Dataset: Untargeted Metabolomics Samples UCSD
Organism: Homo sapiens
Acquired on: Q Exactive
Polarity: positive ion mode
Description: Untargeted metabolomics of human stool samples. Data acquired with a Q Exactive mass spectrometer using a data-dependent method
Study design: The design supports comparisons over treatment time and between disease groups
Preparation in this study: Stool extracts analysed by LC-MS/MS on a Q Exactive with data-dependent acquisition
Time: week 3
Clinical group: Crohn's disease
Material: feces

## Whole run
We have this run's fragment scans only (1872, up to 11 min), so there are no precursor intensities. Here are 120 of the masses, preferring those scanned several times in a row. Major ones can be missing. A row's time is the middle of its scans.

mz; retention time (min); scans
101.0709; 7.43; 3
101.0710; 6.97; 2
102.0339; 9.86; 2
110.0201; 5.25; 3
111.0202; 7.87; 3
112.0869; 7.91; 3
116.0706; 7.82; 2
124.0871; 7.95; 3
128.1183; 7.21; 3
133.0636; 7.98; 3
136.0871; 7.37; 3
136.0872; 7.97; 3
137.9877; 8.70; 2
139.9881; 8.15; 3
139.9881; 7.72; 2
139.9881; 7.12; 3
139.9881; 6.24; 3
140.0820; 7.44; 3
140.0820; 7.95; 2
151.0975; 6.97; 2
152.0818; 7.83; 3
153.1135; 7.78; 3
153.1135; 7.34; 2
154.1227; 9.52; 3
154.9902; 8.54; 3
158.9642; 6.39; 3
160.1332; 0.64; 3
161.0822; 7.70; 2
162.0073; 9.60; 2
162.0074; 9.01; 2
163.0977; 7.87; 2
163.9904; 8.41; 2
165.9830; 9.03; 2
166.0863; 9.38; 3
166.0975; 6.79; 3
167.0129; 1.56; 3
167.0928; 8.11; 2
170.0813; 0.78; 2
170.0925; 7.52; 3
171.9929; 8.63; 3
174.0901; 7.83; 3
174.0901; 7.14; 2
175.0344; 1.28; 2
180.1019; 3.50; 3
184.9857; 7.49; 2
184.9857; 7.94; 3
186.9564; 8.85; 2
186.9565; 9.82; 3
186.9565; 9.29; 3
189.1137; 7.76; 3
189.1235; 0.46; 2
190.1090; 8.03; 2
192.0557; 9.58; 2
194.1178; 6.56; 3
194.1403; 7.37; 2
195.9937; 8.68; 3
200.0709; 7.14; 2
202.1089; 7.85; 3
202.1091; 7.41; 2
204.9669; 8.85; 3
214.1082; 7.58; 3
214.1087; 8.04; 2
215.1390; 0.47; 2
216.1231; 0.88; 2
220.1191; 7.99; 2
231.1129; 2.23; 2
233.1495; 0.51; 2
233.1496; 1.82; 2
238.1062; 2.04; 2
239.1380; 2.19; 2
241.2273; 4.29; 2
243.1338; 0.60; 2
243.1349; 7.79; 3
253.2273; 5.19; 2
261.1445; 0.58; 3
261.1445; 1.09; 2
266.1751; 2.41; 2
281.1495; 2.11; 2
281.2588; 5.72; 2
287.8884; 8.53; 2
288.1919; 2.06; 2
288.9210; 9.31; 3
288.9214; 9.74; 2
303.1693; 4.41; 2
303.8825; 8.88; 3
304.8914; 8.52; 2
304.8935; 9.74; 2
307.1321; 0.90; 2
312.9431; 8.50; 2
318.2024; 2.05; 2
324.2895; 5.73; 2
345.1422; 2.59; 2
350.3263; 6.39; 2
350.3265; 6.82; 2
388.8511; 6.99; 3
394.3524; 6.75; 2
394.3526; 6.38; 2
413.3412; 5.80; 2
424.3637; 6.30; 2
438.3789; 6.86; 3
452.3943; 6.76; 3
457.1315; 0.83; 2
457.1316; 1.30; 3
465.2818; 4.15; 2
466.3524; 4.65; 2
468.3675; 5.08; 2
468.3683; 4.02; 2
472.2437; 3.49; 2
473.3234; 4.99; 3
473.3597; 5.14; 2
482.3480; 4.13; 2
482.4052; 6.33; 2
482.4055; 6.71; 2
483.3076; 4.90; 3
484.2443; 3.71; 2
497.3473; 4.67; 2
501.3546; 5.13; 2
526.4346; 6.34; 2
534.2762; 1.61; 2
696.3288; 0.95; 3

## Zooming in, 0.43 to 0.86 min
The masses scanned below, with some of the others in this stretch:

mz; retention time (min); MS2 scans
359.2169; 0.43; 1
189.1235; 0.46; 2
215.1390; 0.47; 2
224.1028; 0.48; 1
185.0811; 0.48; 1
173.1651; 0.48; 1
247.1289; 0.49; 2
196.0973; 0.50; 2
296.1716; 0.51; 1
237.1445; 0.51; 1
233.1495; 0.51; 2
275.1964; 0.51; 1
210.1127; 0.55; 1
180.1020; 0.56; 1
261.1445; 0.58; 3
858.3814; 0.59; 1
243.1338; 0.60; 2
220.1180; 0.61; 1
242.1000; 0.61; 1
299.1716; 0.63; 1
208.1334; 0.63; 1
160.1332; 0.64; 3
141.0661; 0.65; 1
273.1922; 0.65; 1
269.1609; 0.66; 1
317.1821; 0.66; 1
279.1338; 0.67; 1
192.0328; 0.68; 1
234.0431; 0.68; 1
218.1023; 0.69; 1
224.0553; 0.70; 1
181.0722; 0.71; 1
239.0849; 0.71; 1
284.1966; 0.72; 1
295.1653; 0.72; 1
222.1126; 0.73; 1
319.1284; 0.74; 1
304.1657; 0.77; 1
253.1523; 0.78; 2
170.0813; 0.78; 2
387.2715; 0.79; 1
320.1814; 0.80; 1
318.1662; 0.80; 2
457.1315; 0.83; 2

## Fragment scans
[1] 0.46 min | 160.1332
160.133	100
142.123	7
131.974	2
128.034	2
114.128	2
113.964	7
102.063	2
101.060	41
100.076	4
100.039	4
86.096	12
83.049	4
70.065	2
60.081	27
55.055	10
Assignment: The ion is C8H18NO2+.

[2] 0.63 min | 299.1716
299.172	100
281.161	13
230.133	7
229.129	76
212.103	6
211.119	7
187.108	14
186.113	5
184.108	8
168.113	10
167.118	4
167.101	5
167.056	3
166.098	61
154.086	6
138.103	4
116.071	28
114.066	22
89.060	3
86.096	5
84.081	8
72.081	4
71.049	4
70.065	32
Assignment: C13H23N4O4+; most likely C13H22N4O4 as [M+H]+. No structure assigned. Likely class: Carboxylic acids and derivatives.
Structure candidates for C13H22N4O4 [M+H]+, most likely first: CCCC(=O)NC(CCCN=C1NC(=O)C(C)N1)C(=O)O (in silico) 0.17; other 0.83

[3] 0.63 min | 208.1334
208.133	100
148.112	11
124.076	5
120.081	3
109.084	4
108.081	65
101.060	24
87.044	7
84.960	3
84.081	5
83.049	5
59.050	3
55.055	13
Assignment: The ion is C12H18NO2+.

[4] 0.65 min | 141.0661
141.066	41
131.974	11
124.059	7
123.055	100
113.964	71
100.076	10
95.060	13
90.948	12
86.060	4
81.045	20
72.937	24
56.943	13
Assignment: Precursor loses H2O to 123.055, CH2O2 to 95.060, C2H4O2 to 81.045. Tentative composition C6H9N2O2+.
Structure candidates for C6H8N2O2 [M+H]+, most likely first: imidazole propionate, O=C(O)CCc1c[nH]cn1 0.33; other 0.67

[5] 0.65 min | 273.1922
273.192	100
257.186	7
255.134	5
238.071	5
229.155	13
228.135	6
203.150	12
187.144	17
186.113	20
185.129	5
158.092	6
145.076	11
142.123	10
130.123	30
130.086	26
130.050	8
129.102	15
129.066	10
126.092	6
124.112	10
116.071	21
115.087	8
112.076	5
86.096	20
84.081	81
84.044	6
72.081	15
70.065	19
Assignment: C12H25N4O3+; most likely C12H24N4O3 as [M+H]+. No structure assigned. Likely class: Carboxylic acids and derivatives.

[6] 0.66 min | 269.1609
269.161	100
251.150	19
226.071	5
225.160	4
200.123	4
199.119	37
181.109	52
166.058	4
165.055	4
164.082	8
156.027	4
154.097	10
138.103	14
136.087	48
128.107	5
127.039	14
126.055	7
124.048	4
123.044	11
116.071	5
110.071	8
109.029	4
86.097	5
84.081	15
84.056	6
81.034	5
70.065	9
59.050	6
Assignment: C12H21N4O3+; most likely C12H20N4O3 as [M+H]+. No structure assigned. Likely class: Carboxylic acids and derivatives.

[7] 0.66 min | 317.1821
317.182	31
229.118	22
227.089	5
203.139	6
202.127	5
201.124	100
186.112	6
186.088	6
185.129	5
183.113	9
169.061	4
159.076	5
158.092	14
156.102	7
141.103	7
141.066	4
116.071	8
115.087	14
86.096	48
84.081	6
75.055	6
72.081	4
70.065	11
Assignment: C13H25N4O5+; most likely C13H24N4O5 as [M+H]+. No structure assigned.

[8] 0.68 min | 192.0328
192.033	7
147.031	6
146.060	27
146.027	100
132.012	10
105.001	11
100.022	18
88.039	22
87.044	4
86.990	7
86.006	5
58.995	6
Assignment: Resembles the [M+H]+ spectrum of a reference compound (CC(NC(CS)C(=O)O)C(=O)O, m/z 194.0482); the precursor differs by -H2. So [M+H]+ of C6H9NO4S. Most simply two fewer hydrogens (one more ring or double bond), position undetermined. Treat the relationship as a lead only.

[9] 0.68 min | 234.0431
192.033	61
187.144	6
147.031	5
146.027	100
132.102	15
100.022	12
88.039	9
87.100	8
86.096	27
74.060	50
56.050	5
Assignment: Precursor loses C2H2O to 192.033. [M+H]+ of C8H11NO5S; best candidate, uncertain: 3-acetyl-2-methyl-1,3-thiazolidine-2,4-dicarboxylic acid, CC(=O)N1C(C(=O)O)CSC1(C)C(=O)O. Likely class: Carboxylic acids and derivatives.
Structure candidates for C8H11NO5S [M+H]+, most likely first: 3-acetyl-2-methyl-1,3-thiazolidine-2,4-dicarboxylic acid, CC(=O)N1C(C(=O)O)CSC1(C)C(=O)O 0.50; COC(=O)C1CSC(C(=O)O)N1C(C)=O 0.04; 2-acetamido-3-[(E)-2-carboxyethenyl]sulfanylpropanoic acid, CC(=O)NC(CSC=CC(=O)O)C(=O)O 0.03; 3-acetylsulfanyl-2-(2-oxopropanoylamino)propanoic acid, CC(=O)SCC(NC(=O)C(C)=O)C(=O)O 0.03; other 0.40

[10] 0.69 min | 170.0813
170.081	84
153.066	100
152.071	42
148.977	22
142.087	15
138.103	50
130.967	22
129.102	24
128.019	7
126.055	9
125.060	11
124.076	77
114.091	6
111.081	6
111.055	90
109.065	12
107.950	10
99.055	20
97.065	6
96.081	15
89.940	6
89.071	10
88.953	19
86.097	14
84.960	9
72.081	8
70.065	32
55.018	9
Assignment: Precursor loses H2O to 152.071, CO to 142.087, CH2O2 to 124.076, C2H2O3 to 96.081. The ion is C8H12NO3+. Much of the strong signal is not assigned to this ion.

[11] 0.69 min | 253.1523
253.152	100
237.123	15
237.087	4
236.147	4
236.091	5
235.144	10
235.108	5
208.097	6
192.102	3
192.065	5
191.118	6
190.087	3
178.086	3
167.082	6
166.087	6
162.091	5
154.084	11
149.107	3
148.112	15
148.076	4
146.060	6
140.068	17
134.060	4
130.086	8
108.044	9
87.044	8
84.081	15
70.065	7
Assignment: C11H22N2NaO3+; most likely C11H22N2O3 as [M+Na]+. No structure assigned.

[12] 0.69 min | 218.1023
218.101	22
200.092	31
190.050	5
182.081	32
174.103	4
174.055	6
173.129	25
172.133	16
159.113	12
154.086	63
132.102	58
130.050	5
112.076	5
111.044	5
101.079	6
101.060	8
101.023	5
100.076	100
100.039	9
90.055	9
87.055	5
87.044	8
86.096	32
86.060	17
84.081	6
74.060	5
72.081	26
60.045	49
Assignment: C9H16NO5+; most likely C9H15NO5 as [M+H]+. No structure assigned.

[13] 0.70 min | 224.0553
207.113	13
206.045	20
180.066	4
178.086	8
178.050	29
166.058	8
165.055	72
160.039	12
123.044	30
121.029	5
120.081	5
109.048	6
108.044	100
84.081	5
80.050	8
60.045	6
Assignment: The ion is C10H10NO5+.
Structure candidates for C10H9NO5 [M+H]+, most likely first: O=Cc1ccc2n1C(CC(=O)O)C(=O)OC2 (in silico) 0.10; O=C1C=CC(=NC(CC(=O)O)C(=O)O)C=C1 (in silico) 0.03; other 0.87

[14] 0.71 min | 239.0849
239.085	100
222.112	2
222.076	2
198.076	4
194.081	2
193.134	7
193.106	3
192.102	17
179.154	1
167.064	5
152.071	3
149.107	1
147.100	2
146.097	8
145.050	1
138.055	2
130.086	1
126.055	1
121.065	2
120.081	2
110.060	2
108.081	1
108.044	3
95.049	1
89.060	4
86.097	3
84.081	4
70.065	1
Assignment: Small ions: 152.071 C8H10NO2+, 146.097 C10H12N+, 108.044 C6H6NO+, 86.097 C5H12N+, 84.081 C5H10N+. Often a marker: 86.097 (leucine or isoleucine immonium), 84.081 (lysine or pipecolate immonium); isomers are possible.

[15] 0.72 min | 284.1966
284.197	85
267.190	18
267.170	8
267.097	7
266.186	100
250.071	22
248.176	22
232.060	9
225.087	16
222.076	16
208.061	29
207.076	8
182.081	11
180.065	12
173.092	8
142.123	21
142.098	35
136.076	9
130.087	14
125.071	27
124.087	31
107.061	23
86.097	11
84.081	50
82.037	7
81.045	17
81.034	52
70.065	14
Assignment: C14H26N3O3+; most likely C14H25N3O3 as [M+H]+. No structure assigned.
Structure candidates for C14H25N3O3 [M+H]+, most likely first: CCCCCC(O)CC(=O)NC(CO)Cc1cnc[nH]1 (in silico) 0.06; O=C(CCCCCCCO)NC(CO)Cc1cnc[nH]1 (in silico) 0.03; CCC(O)CCCCC(=O)NC(CO)Cc1cnc[nH]1 (in silico) 0.03; other 0.88

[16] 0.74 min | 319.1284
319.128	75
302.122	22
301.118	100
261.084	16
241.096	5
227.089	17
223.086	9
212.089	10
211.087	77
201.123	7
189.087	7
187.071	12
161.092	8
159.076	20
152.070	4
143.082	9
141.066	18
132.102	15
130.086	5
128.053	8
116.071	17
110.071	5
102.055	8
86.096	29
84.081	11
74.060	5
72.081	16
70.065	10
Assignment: Likely metal adduct ion.

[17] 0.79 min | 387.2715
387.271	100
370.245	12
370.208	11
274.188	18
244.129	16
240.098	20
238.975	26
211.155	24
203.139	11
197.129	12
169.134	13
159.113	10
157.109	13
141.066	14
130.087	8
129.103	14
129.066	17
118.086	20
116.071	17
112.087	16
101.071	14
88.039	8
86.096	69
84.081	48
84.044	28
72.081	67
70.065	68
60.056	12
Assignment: Precursor loses NH3 to 370.245. Tentatively isoleucylvalylarginine, CCC(C)C(N)C(=O)NC(C(=O)NC(CCCN=C(N)N)C(=O)O)C(C)C or a related isomer (C17H34N6O4, [M+H]+). Likely class: Polypeptides.

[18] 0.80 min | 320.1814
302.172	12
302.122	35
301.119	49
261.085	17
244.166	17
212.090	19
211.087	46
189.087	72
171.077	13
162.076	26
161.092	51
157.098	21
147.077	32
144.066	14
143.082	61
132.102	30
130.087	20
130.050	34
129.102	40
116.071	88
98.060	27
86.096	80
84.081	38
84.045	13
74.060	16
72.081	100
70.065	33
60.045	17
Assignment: Precursor loses H2O to 302.172. C13H26N3O6+; most likely C13H25N3O6 as [M+H]+. No structure assigned. A better scan would help confirm this.
Structure candidates for C13H25N3O6 [M+H]+, most likely first: Ser-Thr-Ile, CCC(C)C(NC(=O)C(NC(=O)C(N)CO)C(C)O)C(=O)O 0.09; Ser-Thr-Leu, CC(C)CC(NC(=O)C(NC(=O)C(N)CO)C(C)O)C(=O)O 0.07; other 0.84

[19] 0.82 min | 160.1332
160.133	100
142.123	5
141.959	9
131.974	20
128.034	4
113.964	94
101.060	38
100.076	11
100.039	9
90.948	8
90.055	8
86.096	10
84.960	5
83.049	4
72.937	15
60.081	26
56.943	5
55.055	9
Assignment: Precursor loses C3H9N to 101.060. The ion is C8H18NO2+.

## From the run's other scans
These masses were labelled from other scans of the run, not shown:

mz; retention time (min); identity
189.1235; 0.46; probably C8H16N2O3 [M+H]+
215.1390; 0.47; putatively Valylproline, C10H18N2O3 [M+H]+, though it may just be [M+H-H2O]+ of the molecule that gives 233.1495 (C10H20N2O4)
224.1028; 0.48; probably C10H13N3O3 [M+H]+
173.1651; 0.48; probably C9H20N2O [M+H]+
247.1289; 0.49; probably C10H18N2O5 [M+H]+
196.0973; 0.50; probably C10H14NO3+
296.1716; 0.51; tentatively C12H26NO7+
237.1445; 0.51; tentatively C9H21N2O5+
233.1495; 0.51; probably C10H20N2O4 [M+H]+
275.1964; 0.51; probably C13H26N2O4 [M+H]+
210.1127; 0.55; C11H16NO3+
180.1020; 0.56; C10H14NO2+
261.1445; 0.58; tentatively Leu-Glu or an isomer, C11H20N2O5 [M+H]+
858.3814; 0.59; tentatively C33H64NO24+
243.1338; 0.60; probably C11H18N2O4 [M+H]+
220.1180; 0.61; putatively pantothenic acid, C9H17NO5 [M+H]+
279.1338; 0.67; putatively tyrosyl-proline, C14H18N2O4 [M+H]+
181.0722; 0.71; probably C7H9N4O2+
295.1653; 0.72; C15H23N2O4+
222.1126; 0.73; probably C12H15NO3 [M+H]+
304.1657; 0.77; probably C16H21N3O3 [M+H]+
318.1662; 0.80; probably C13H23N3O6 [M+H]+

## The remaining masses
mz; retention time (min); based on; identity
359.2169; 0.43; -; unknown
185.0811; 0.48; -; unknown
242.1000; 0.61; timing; probably [M+Na]+ of the molecule that gives 220.1180 (putatively pantothenic acid)
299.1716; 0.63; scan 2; probably C13H22N4O4 [M+H]+
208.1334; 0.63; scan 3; C12H18NO2+
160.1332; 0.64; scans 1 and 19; C8H18NO2+
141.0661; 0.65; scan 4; tentatively C6H9N2O2+
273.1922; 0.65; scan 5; probably C12H24N4O3 [M+H]+
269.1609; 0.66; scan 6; probably C12H20N4O3 [M+H]+
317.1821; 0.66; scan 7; probably C13H24N4O5 [M+H]+
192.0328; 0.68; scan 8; probably C6H9NO4S [M+H]+
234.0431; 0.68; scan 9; tentatively 3-acetyl-2-methyl-1,3-thiazolidine-2,4-dicarboxylic acid, C8H11NO5S [M+H]+
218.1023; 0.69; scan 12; probably C9H15NO5 [M+H]+
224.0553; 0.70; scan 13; C10H10NO5+
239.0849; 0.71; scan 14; unknown
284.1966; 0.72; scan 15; probably C14H25N3O3 [M+H]+
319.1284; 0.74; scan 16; probably a metal adduct ion
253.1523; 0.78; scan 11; probably C11H22N2O3 [M+Na]+
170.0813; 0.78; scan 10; probably C8H12NO3+ (the spectrum may be mixed)
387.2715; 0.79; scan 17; tentatively isoleucylvalylarginine or an isomer, C17H34N6O4 [M+H]+
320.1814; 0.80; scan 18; probably C13H25N3O6 [M+H]+
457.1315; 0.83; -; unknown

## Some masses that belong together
- At 0.61 min, 2 masses probably come from one molecule, putatively pantothenic acid (C9H17NO5): 220.1180 [M+H]+ and 242.1000 [M+Na]+.